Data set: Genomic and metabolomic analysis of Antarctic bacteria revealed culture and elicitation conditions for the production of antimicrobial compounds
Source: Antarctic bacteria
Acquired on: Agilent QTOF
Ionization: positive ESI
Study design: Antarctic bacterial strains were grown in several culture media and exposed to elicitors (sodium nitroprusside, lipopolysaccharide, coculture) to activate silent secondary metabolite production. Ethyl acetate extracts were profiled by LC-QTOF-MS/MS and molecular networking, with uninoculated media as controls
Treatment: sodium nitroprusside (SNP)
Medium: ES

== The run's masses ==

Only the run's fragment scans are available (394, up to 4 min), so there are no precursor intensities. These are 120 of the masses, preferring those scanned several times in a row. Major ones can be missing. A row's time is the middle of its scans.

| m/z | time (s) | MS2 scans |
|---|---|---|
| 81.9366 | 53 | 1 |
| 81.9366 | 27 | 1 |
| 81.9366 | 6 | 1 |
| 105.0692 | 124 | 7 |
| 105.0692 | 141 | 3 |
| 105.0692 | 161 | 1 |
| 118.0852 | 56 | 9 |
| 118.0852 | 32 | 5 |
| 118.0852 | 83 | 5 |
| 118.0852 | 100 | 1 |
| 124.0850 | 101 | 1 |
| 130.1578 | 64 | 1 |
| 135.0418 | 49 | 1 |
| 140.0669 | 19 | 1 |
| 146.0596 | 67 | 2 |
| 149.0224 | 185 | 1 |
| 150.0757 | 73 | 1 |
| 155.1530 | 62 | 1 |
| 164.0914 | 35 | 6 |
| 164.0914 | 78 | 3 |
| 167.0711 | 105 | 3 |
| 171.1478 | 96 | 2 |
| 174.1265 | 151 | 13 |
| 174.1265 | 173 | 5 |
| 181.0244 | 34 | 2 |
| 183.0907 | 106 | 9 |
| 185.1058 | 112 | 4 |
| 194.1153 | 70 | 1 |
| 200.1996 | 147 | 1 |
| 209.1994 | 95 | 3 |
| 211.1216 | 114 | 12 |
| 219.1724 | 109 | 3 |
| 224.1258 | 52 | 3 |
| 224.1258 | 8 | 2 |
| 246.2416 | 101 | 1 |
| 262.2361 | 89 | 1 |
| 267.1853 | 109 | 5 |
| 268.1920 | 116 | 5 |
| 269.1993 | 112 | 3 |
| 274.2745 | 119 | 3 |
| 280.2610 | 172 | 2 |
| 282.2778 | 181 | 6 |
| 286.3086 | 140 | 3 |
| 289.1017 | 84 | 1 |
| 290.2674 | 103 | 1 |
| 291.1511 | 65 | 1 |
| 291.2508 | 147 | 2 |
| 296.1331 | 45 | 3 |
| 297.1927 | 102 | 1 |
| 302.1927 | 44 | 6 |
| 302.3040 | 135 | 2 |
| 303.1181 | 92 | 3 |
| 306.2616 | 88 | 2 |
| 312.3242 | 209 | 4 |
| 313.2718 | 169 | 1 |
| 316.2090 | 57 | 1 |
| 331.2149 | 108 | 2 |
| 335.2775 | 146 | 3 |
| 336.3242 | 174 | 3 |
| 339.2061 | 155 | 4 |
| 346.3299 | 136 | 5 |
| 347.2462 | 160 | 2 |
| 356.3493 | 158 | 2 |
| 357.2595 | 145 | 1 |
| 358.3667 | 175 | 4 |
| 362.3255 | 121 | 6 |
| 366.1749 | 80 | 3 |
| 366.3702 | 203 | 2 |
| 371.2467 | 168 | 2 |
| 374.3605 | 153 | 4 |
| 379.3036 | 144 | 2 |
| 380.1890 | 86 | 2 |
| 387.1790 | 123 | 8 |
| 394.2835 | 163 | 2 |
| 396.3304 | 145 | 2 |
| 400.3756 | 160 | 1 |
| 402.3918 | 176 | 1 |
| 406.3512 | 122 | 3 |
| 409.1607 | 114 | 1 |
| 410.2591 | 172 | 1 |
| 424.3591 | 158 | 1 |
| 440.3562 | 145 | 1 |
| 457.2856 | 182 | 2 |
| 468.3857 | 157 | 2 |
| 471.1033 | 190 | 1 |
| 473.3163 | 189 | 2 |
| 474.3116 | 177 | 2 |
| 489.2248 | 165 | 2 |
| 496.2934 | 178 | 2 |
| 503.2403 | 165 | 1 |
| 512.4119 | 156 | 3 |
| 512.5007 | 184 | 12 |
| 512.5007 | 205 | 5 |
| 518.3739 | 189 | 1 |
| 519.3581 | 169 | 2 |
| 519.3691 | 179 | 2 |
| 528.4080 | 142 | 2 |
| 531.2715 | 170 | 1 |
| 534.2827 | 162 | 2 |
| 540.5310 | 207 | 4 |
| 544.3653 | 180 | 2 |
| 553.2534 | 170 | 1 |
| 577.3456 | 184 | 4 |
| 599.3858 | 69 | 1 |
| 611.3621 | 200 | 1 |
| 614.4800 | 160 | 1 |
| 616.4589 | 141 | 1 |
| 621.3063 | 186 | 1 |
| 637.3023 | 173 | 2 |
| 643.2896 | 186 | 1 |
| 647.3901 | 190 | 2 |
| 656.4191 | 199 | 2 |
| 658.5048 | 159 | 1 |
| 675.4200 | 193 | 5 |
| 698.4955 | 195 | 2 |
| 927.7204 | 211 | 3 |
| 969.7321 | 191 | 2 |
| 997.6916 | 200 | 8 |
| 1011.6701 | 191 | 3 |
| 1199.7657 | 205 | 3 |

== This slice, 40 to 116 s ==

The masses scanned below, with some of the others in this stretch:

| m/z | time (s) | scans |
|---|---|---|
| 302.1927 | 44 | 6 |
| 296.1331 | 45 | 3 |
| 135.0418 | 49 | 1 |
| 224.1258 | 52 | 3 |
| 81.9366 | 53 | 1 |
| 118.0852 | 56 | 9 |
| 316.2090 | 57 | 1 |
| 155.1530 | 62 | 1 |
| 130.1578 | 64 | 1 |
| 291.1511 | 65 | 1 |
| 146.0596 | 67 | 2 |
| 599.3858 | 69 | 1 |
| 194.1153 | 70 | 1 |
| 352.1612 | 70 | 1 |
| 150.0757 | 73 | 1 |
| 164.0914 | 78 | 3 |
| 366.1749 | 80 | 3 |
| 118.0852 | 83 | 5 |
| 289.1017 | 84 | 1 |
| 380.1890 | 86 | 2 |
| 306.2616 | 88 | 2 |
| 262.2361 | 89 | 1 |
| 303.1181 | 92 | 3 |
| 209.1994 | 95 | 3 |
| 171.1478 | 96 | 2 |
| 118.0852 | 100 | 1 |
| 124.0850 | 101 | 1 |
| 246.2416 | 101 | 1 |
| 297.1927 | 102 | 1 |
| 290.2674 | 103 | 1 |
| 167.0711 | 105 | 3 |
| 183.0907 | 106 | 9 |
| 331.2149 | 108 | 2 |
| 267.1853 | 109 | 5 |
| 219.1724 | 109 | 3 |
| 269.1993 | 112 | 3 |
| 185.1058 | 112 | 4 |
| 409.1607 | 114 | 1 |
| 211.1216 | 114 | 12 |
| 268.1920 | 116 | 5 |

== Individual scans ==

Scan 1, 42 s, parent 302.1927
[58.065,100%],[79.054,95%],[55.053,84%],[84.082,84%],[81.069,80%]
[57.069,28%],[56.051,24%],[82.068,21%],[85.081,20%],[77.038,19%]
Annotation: Likely formula C15H27NO5 ([M+H]+, ion C15H28NO5+).
Possible structures for C15H27NO5 [M+H]+ (probability):
0.11 CC1(C)CC(OC(=O)CCC(=O)O)CC(C)(C)N1CCO
0.04 CC1(C)CC(O)CC(C)(C)N1CCOC(=O)CCC(=O)O
0.85 not listed
Peak formulas, by exact mass:
m/z 84.082 C5H10N+
m/z 81.069 C6H9+
m/z 79.054 C6H7+
m/z 77.038 C6H5+
m/z 58.065 C3H8N+
m/z 57.069 C4H9+
m/z 55.053 C4H7+

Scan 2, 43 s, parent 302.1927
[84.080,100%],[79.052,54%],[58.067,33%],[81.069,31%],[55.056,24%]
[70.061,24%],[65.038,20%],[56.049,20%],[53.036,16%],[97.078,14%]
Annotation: Likely formula C15H27NO5 ([M+H]+, ion C15H28NO5+).
Possible structures for C15H27NO5 [M+H]+ (probability):
0.11 CC1(C)CC(OC(=O)CCC(=O)O)CC(C)(C)N1CCO
0.04 CC1(C)CC(O)CC(C)(C)N1CCOC(=O)CCC(=O)O
0.85 not listed
Peak formulas, by exact mass:
m/z 84.080 C5H10N+
m/z 81.069 C6H9+
m/z 79.052 C6H7+
m/z 65.038 C5H5+
m/z 58.067 C3H8N+
m/z 56.049 C3H6N+
m/z 55.056 C4H7+

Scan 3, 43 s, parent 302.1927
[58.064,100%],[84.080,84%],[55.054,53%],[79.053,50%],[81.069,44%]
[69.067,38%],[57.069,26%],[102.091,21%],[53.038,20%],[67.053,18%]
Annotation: Likely formula C15H27NO5 ([M+H]+, ion C15H28NO5+).
Possible structures for C15H27NO5 [M+H]+ (probability):
0.11 CC1(C)CC(OC(=O)CCC(=O)O)CC(C)(C)N1CCO
0.04 CC1(C)CC(O)CC(C)(C)N1CCOC(=O)CCC(=O)O
0.85 not listed
Peak formulas, by exact mass:
m/z 102.091 C5H12NO+
m/z 84.080 C5H10N+
m/z 81.069 C6H9+
m/z 79.053 C6H7+
m/z 67.053 C5H7+
m/z 58.064 C3H8N+
m/z 57.069 C4H9+
m/z 55.054 C4H7+
m/z 53.038 C4H5+

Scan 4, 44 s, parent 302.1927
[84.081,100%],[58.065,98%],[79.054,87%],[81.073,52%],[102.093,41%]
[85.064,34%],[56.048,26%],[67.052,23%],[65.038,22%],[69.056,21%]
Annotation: Likely formula C15H27NO5 ([M+H]+, ion C15H28NO5+).
Possible structures for C15H27NO5 [M+H]+ (probability):
0.11 CC1(C)CC(OC(=O)CCC(=O)O)CC(C)(C)N1CCO
0.04 CC1(C)CC(O)CC(C)(C)N1CCOC(=O)CCC(=O)O
0.85 not listed
Peak formulas, by exact mass:
m/z 102.093 C5H12NO+
m/z 85.064 C5H9O+
m/z 84.081 C5H10N+
m/z 79.054 C6H7+
m/z 67.052 C5H7+
m/z 65.038 C5H5+
m/z 58.065 C3H8N+
m/z 56.048 C3H6N+

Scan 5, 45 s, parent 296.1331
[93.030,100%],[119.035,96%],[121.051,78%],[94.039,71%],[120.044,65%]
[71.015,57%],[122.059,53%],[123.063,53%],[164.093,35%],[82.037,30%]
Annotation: Likely N6,N6-Dimethyladenosine, CN(C)c1ncnc2c1ncn2C1OC(CO)C(O)C1O (C12H17N5O4, [M+H]+).
Possible structures for C12H17N5O4 [M+H]+ (probability):
0.79 N6,N6-Dimethyladenosine, CN(C)c1ncnc2c1ncn2C1OC(CO)C(O)C1O
0.21 not listed
Peak formulas, by exact mass:
m/z 164.093 C7H10N5+
m/z 122.059 C7H8NO+
m/z 121.051 C5H5N4+
m/z 120.044 C7H6NO+
m/z 119.035 C5H3N4+
m/z 94.039 C4H4N3+

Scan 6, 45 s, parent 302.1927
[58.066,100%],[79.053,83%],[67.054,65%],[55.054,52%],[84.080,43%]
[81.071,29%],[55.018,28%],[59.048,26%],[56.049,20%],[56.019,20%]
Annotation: Likely formula C15H27NO5 ([M+H]+, ion C15H28NO5+).
Possible structures for C15H27NO5 [M+H]+ (probability):
0.11 CC1(C)CC(OC(=O)CCC(=O)O)CC(C)(C)N1CCO
0.04 CC1(C)CC(O)CC(C)(C)N1CCOC(=O)CCC(=O)O
0.85 not listed
Peak formulas, by exact mass:
m/z 84.080 C5H10N+
m/z 81.071 C6H9+
m/z 79.053 C6H7+
m/z 67.054 C5H7+
m/z 59.048 C3H7O+
m/z 58.066 C3H8N+
m/z 56.049 C3H6N+
m/z 55.054 C4H7+
m/z 55.018 C3H3O+

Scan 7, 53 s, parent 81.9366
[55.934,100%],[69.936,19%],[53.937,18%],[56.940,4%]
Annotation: Reads as inorganic or metal-containing ion.

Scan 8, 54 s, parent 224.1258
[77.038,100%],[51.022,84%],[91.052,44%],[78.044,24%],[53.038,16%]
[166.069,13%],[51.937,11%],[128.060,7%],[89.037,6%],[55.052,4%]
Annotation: Best ion formula, uncertain: C12H18NO3+. This scan alone may not settle the call.
Peak formulas, by exact mass:
m/z 91.052 C7H7+
m/z 77.038 C6H5+
m/z 53.038 C4H5+
m/z 51.022 C4H3+

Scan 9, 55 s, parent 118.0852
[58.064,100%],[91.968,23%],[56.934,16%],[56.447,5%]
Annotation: Composition C5H12NO2+; not identified further.
Peak formulas, by exact mass:
m/z 58.064 C3H8N+ (loss of C2H4O2)

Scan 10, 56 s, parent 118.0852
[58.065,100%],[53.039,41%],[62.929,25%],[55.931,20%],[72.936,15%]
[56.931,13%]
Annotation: Composition C5H12NO2+; not identified further. This scan alone may not settle the call.
Peak formulas, by exact mass:
m/z 58.065 C3H8N+ (loss of C2H4O2)
m/z 53.039 C4H5+

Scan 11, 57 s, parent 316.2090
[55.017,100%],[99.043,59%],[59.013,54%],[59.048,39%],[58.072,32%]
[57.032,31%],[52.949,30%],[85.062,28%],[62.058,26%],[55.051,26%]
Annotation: Likely formula C16H29NO5 ([M+H]+, ion C16H30NO5+). This scan alone may not settle the call.
Peak formulas, by exact mass:
m/z 99.043 C5H7O2+
m/z 62.058 C2H8NO+
m/z 59.048 C3H7O+
m/z 59.013 C2H3O2+
m/z 55.017 C3H3O+

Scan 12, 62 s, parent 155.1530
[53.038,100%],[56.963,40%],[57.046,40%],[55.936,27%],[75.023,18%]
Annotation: Best ion formula, uncertain: C9H19N2+.
Peak formulas, by exact mass:
m/z 57.046 C2H5N2+ (loss of C7H14)
m/z 53.038 C4H5+

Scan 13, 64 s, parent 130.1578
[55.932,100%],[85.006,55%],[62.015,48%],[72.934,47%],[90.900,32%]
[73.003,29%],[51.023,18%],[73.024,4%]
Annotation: Composition C8H20N+; not identified further. This scan alone may not settle the call. Some main peaks are unassigned, so the spectrum may be mixed.

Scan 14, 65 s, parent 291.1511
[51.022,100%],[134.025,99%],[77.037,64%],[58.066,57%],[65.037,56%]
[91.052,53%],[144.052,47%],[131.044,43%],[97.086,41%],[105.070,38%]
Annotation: Fragments with one fitting formula: 105.070 C8H9+, 58.066 C3H8N+. Formula: undetermined. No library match.

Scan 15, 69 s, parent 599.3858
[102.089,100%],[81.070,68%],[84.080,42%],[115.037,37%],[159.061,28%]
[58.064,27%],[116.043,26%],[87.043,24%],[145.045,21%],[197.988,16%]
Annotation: Fragments with one fitting formula: 87.043 C4H7O2+, 84.080 C5H10N+, 58.064 C3H8N+. Possible markers: 84.080 (lysine or pipecolate immonium). Formula: undetermined. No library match.

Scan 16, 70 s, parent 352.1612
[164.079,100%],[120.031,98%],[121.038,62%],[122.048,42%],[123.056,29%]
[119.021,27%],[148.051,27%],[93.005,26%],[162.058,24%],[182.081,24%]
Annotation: Formula candidates: C13H27N3O6P+ 0.08. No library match.

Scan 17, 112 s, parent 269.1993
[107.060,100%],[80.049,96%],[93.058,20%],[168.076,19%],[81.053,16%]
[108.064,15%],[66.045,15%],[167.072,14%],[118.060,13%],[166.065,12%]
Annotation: Likely 6PPD, CC(C)CC(C)Nc1ccc(Nc2ccccc2)cc1 (C18H24N2, [M+H]+).
Possible structures for C18H24N2 [M+H]+ (probability):
0.88 6PPD, CC(C)CC(C)Nc1ccc(Nc2ccccc2)cc1
0.04 4-N-hexan-2-yl-1-N-phenylbenzene-1,4-diamine, CCCCC(C)Nc1ccc(Nc2ccccc2)cc1
0.08 not listed
Peak formulas, by exact mass:
m/z 107.060 C6H7N2+
m/z 80.049 C5H6N+

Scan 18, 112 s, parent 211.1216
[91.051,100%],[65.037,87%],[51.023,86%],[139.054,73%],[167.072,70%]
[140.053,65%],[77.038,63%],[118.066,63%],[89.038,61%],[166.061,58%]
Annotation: Likely formula C14H14N2 ([M+H]+, ion C14H15N2+). This scan alone may not settle the call.
Possible structures for C14H14N2 [M+H]+ (probability):
0.06 N,N-diphenylaziridin-1-amine, c1ccc(N(c2ccccc2)N2CC2)cc1
0.04 2-ethenyl-1,1-diphenylhydrazine, C=CNN(c1ccccc1)c1ccccc1
0.90 not listed
Peak formulas, by exact mass:
m/z 139.054 C11H7+ (loss of C3H8N2)
m/z 118.066 C8H8N+ (loss of C6H7N)
m/z 89.038 C7H5+
m/z 77.038 C6H5+
m/z 65.037 C5H5+
m/z 51.023 C4H3+

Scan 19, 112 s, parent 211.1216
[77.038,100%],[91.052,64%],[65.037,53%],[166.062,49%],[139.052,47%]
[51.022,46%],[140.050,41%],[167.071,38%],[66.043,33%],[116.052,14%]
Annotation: Likely formula C14H14N2 ([M+H]+, ion C14H15N2+).
Possible structures for C14H14N2 [M+H]+ (probability):
0.07 N,N-diphenylaziridin-1-amine, c1ccc(N(c2ccccc2)N2CC2)cc1
0.05 2-ethenyl-1,1-diphenylhydrazine, C=CNN(c1ccccc1)c1ccccc1
0.88 not listed
Peak formulas, by exact mass:
m/z 140.050 C10H6N+ (loss of C4H9N)
m/z 77.038 C6H5+
m/z 65.037 C5H5+
m/z 51.022 C4H3+

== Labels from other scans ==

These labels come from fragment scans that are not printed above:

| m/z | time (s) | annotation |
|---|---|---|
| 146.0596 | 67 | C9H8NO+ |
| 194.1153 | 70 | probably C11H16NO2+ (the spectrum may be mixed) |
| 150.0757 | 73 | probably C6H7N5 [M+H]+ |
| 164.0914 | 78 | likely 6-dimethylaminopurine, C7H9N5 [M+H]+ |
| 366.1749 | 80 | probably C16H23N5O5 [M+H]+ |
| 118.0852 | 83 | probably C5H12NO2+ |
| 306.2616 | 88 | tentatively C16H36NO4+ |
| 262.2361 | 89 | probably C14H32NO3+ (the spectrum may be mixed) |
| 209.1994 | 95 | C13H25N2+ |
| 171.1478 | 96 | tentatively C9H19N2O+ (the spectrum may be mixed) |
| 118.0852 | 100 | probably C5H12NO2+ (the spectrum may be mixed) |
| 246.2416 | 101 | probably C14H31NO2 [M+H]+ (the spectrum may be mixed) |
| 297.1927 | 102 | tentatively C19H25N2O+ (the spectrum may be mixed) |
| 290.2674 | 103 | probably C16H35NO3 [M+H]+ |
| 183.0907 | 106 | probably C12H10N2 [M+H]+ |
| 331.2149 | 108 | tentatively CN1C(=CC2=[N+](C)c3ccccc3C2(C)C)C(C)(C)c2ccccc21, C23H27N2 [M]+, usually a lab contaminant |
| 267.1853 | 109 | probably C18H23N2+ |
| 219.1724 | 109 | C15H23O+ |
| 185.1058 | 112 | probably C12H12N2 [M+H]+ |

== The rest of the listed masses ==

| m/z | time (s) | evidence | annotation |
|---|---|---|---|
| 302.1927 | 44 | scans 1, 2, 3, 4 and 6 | probably C15H27NO5 [M+H]+ |
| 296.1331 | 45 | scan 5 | likely N6,N6-Dimethyladenosine, C12H17N5O4 [M+H]+ |
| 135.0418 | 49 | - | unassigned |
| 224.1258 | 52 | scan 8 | tentatively C12H18NO3+ |
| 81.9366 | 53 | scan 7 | probably an inorganic or metal-containing ion |
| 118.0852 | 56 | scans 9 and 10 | C5H12NO2+ |
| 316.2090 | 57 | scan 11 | probably C16H29NO5 [M+H]+ |
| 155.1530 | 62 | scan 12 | tentatively C9H19N2+ |
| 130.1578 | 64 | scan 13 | probably C8H20N+ (the spectrum may be mixed) |
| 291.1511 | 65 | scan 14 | unassigned |
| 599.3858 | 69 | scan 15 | unassigned |
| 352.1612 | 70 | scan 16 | unassigned |
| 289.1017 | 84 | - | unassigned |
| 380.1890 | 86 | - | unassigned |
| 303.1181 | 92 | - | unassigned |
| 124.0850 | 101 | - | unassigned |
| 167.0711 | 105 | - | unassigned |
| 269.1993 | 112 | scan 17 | likely 6PPD, C18H24N2 [M+H]+, usually a lab contaminant |
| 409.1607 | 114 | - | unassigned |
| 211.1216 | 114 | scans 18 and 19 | probably C14H14N2 [M+H]+ |
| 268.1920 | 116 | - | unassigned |